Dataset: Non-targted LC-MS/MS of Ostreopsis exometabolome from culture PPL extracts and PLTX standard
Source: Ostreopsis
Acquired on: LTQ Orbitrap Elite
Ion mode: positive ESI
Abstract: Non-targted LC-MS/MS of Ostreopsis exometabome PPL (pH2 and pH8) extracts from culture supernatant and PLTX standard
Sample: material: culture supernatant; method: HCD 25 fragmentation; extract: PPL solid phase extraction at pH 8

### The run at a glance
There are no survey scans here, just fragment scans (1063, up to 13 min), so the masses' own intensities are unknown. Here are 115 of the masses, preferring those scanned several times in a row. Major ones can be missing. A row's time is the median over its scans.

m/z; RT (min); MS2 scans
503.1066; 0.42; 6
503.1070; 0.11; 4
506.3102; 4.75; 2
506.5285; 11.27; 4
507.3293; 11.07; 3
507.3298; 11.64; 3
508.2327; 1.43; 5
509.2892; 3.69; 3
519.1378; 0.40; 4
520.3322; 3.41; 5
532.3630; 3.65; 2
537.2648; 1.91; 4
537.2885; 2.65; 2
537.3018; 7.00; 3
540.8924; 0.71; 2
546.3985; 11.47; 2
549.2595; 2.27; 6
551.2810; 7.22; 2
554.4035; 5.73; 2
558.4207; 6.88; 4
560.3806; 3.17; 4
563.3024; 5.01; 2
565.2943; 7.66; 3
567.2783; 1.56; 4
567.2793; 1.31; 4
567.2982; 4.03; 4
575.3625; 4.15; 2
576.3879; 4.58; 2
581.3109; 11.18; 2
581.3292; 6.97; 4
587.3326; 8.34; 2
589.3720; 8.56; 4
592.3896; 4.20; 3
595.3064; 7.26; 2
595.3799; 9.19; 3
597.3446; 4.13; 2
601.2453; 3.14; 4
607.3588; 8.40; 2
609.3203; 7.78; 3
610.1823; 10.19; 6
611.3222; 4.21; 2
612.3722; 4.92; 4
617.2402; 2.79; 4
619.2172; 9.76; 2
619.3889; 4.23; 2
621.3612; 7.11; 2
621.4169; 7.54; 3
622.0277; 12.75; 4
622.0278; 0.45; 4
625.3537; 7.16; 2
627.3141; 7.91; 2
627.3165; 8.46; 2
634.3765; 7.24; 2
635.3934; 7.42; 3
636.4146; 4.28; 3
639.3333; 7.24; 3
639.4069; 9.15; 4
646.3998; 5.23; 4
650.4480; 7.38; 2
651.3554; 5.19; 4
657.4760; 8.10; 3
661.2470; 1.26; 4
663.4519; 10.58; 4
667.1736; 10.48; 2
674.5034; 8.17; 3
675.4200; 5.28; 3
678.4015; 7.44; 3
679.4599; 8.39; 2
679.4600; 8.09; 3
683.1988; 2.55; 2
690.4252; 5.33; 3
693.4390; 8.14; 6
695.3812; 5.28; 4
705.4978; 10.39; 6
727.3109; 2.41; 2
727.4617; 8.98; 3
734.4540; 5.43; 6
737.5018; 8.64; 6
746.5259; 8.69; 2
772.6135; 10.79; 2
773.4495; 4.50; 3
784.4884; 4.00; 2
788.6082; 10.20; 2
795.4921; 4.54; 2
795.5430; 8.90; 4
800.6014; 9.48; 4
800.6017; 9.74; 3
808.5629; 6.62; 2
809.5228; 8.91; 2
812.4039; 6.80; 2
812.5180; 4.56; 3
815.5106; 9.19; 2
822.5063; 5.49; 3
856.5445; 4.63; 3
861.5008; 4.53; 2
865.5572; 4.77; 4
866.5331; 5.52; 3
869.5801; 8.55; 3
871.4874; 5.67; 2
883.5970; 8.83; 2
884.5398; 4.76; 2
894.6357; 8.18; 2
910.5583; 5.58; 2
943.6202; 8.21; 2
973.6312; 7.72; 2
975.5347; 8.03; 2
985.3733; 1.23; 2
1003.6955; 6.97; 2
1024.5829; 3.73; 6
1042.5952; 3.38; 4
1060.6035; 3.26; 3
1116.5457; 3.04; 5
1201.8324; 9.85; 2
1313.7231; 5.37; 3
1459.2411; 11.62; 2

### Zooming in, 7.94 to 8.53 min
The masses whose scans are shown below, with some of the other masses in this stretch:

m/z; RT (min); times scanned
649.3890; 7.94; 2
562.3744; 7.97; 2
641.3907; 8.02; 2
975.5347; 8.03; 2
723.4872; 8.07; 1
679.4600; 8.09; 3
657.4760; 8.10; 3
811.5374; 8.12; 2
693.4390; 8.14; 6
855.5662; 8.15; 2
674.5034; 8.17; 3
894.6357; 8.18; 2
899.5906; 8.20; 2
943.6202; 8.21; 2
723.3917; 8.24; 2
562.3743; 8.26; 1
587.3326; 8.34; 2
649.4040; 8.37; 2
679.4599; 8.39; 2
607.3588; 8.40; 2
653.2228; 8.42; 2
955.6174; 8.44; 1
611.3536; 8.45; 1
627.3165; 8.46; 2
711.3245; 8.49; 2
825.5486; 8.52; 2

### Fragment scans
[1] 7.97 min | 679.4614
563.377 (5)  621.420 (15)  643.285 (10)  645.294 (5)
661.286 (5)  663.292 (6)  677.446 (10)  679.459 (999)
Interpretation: The ion is C33H68NaO12+. This ion alone may not settle the call.

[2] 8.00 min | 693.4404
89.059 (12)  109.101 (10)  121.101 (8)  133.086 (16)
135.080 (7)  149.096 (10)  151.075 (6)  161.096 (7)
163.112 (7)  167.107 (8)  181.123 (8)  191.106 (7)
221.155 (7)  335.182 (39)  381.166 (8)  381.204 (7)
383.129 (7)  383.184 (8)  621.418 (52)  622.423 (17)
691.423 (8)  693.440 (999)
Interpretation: Best ion formula, uncertain: C33H66NaO13+. This ion alone may not settle the call. (p = 0.73).
Fragment ions:
  693.440 C33H66NaO13+ (precursor)
  191.106 C12H15O2+
  181.123 C11H17O2+
  167.107 C10H15O2+
  163.112 C11H15O+
  161.096 C11H13O+
  151.075 C9H11O2+
  149.096 C10H13O+
  135.080 C9H11O+
  121.101 C9H13+
  109.101 C8H13+
  89.059 C4H9O2+

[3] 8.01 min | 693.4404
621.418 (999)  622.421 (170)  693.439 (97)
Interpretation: Likely formula C33H66O13 ([M+Na]+, ion C33H66NaO13+). This ion alone may not settle the call. (p = 0.80)

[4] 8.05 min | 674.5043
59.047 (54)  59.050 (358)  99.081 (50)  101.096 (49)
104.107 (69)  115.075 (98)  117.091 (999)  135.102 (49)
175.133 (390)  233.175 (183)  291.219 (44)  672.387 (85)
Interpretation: Likely PPG (11), CC(O)COC(C)COC(C)COC(C)COC(C)COC(C)COC(C)COC(C)COC(C)COC(C)COC(C)CO (C33H68O12, [M+NH4]+). (p = 0.86). Class: Organooxygen compounds.
Fragment ions:
  233.175 C12H25O4+
  175.133 C9H19O3+
  135.102 C6H15O3+
  117.091 C6H13O2+
  115.075 C6H11O2+
  101.096 C6H13O+
  99.081 C6H11O+
  59.050 C3H7O+
Candidates for C33H68O12 [M+NH4]+, with the chance of each:
  0.86 PPG (11), CC(O)COC(C)COC(C)COC(C)COC(C)COC(C)COC(C)COC(C)COC(C)COC(C)COC(C)CO
  0.14 something else

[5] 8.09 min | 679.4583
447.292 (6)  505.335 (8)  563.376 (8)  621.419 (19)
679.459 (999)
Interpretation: Appears at about the same time as scan 4, and together they fit one molecule, C33H68O12, as [M+NH4]+ there and [M+Na]+ here. So this ion is probably C33H68NaO12+.
Fragment ions:
  679.459 C33H68NaO12+ (precursor)
  563.376 C27H56NaO10+
  505.335 C24H50NaO9+
  447.292 C21H44NaO8+

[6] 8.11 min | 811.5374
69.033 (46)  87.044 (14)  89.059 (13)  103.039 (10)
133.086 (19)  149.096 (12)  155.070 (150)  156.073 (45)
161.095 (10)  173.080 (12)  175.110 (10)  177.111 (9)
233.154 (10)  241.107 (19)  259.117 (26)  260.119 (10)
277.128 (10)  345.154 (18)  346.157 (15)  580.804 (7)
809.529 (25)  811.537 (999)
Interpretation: Fragments with one fitting formula: 155.070 C8H11O3+, 149.096 C10H13O+, 103.039 C4H7O3+, 89.059 C4H9O2+, 87.044 C4H7O2+. No formula scored well. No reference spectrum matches.

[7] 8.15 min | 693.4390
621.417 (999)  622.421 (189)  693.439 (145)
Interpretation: Likely formula C33H66O13 ([M+Na]+, ion C33H66NaO13+). This ion alone may not settle the call. (p = 0.84)

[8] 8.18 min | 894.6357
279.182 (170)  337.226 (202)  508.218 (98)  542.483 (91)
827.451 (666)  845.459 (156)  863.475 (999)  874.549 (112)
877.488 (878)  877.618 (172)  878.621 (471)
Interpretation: The ion is C43H92NO17+. A better scan would help confirm this. Much of the strong signal is not assigned to this ion.

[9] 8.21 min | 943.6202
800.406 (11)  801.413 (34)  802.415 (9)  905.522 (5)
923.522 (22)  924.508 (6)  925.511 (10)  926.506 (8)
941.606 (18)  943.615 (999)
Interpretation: Best ion formula, uncertain: C45H92NaO18+. This ion alone may not settle the call.

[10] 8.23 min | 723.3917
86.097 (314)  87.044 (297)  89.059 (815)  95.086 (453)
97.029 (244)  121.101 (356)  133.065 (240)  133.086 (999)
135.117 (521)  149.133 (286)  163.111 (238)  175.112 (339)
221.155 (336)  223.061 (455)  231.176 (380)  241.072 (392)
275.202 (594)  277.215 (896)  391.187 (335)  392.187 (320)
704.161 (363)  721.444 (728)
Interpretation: Fragments with one fitting formula: 149.133 C11H17+, 135.117 C10H15+, 121.101 C9H13+, 97.029 C5H5O2+, 95.086 C7H11+, 89.059 C4H9O2+, 87.044 C4H7O2+, 86.097 C5H12N+. No formula scored well. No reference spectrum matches.

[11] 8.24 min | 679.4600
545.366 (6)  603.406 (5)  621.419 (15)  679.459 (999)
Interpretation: Comes out with scan 4, and the two masses fit one molecule, C33H68O12, as [M+NH4]+ there and [M+Na]+ here. So this ion is probably C33H68NaO12+.

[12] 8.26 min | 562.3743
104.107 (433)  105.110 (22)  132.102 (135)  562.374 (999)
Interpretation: [M+H]+ of C32H51NO7; a weak lead is LDGCC 22:6, CCC=CCC=CCC=CCC=CCC=CCC=CCCC(=O)OCC(O)COC(OCC[N+](C)(C)C)C(=O)[O-] or something close to it. (p = 0.66).
Fragment ions:
  562.374 C32H52NO7+ (precursor)
  132.102 C6H14NO2+
  104.107 C5H14NO+

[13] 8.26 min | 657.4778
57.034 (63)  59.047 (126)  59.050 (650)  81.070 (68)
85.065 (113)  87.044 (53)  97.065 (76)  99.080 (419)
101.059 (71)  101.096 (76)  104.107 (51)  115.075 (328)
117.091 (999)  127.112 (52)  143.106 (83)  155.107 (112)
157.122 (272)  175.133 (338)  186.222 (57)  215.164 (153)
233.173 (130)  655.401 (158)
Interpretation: This mass peaks at the same time as that of scan 4, and together they fit one molecule, C33H68O12, as [M+NH4]+ there and [M+H]+ here. Likely PPG (11), CC(O)COC(C)COC(C)COC(C)COC(C)COC(C)COC(C)COC(C)COC(C)COC(C)COC(C)CO (C33H68O12, [M+H]+). (p = 0.82). Class: Organooxygen compounds.
Fragment ions:
  233.173 C12H25O4+
  215.164 C12H23O3+
  175.133 C9H19O3+
  157.122 C9H17O2+
  155.107 C9H15O2+
  143.106 C8H15O2+
  127.112 C8H15O+
  117.091 C6H13O2+
  115.075 C6H11O2+
  101.096 C6H13O+
  101.059 C5H9O2+
  99.080 C6H11O+
  97.065 C6H9O+
  87.044 C4H7O2+
  85.065 C5H9O+
  81.070 C6H9+
  59.050 C3H7O+
  57.034 C3H5O+
Candidates for C33H68O12 [M+H]+, with the chance of each:
  0.82 PPG (11), CC(O)COC(C)COC(C)COC(C)COC(C)COC(C)COC(C)COC(C)COC(C)COC(C)COC(C)CO
  0.18 something else

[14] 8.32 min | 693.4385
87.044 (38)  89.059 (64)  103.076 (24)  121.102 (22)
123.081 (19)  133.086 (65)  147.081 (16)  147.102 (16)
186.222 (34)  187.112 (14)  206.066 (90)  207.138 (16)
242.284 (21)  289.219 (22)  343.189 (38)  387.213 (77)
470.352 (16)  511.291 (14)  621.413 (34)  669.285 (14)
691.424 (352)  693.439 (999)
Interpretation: Best ion formula, uncertain: C33H66NaO13+. This ion alone may not settle the call.

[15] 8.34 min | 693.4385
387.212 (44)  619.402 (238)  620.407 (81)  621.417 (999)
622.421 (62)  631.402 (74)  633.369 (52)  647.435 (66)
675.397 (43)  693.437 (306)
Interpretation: Best ion formula, uncertain: C33H66NaO13+. This ion alone may not settle the call. (p = 0.62).
Fragment ions:
  693.437 C33H66NaO13+ (precursor)
  647.435 C32H64NaO11+ (CH2O2 lost)

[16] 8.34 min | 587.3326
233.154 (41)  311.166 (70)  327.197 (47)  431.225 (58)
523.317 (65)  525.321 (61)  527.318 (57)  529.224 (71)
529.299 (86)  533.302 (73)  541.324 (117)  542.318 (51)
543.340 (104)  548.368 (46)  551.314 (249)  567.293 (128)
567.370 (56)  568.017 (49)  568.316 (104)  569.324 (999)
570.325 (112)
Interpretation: Best ion formula, uncertain: C32H47N2O8+.

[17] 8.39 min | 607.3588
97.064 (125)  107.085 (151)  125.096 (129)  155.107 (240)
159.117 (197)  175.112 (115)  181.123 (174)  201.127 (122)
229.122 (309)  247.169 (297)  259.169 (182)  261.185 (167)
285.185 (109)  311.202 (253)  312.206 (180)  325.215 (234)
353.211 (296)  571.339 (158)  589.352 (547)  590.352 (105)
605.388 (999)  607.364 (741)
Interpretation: Fragments with one fitting formula: 159.117 C12H15+, 155.107 C9H15O2+, 107.085 C8H11+. No formula scored well. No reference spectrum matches.

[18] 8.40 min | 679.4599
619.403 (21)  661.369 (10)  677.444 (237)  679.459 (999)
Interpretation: Best ion formula, uncertain: C33H68NaO12+. This ion alone may not settle the call.

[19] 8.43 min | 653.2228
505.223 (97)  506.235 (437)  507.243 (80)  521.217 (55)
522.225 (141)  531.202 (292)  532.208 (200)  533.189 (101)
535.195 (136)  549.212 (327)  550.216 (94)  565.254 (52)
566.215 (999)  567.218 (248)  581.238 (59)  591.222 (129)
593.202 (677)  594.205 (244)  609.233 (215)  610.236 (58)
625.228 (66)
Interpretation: Neutral losses: CO2 to 609.233, C2H4O2 to 593.202. No formula scored well. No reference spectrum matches.

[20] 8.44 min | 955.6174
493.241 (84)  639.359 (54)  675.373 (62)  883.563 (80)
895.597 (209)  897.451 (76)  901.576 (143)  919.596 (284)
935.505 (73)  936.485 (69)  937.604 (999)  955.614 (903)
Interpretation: Neutral losses: H2O to 937.604, 2 H2O to 919.596, C2H4O2 to 895.597. No formula scored well. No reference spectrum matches.

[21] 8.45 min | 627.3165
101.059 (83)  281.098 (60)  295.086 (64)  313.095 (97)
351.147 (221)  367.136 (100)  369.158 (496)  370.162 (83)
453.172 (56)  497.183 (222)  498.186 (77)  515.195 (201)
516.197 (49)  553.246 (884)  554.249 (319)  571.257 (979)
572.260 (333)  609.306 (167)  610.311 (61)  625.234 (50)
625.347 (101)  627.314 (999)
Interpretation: Neutral losses: H2O to 609.306. Tentative formulas, best first: C30H52NaO10S+, score 0.53. The first would be C30H52O10S as [M+Na]+. If C30H52NaO10S+: fragments: 609.306 C30H50NaO9S+, 571.257 C26H44NaO10S+, 553.246 C26H42NaO9S+, 497.183 C22H34NaO9S+, 453.172 C20H30NaO10+, 369.158 C15H29O8S+, 367.136 C16H24NaO8+, 351.147 C15H27O7S+, 313.095 C11H21O8S+, 295.086 C11H19O7S+, 101.059 C5H9O2+. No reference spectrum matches.

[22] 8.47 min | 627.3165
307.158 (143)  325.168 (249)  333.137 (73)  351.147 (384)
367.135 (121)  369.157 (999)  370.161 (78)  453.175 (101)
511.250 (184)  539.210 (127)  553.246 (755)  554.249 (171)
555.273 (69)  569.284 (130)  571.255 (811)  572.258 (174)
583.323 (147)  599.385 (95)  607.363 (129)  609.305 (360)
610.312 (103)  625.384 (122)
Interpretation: Neutral losses: H2O to 609.305. Tentative formulas, best first: C37H44FN4O2S+, score 0.47. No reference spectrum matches.

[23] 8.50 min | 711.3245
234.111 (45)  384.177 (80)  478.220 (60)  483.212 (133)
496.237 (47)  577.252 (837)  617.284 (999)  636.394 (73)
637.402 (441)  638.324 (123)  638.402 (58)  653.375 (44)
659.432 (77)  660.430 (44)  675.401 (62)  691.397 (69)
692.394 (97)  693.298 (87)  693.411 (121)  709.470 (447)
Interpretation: Best ion formula, uncertain: C41H47N2O9+. A better scan would help confirm this. (p = 0.70).
Fragment ions:
  638.324 C40H46O7+•
  617.284 C35H41N2O8+ (C6H6O lost)
  577.252 C32H37N2O8+
  483.212 C26H31N2O7+
  478.220 C28H32NO6+
  234.111 C13H16NO3+

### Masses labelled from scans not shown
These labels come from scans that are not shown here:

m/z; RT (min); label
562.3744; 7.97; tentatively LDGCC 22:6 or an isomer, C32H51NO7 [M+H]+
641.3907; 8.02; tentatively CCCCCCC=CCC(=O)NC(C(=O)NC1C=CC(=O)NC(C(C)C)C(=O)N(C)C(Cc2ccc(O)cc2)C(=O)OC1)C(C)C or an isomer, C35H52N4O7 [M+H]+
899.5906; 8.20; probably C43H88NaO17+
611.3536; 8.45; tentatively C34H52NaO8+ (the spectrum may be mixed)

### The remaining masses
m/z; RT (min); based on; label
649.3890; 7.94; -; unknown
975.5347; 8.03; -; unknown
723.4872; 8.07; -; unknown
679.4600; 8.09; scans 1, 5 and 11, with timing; probably [M+Na]+ of the molecule that gives 657.4760 (likely PPG (11)), usually a lab contaminant
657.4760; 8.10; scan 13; likely PPG (11), C33H68O12 [M+H]+, usually a lab contaminant
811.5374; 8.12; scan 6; unknown
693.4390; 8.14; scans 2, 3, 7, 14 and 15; probably C33H66O13 [M+Na]+
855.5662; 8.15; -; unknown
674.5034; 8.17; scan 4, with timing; probably [M+NH4]+ of the molecule that gives 657.4760 (likely PPG (11)), usually a lab contaminant
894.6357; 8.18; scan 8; probably C43H92NO17+ (the spectrum may be mixed)
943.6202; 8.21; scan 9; tentatively C45H92NaO18+
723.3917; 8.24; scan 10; unknown
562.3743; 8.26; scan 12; tentatively LDGCC 22:6 or an isomer, C32H51NO7 [M+H]+
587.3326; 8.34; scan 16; tentatively C32H47N2O8+
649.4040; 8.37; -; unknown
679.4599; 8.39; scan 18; tentatively C33H68NaO12+
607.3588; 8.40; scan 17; unknown
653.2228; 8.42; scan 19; unknown
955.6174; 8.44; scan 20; unknown
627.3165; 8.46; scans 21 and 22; unknown
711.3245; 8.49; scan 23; tentatively C41H47N2O9+
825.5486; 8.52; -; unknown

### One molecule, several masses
- At 8.10 min, 3 masses probably come from one molecule, likely PPG (11) (C33H68O12), usually a lab contaminant: 657.4760 [M+H]+, 679.4600 [M+Na]+ and 674.5034 [M+NH4]+.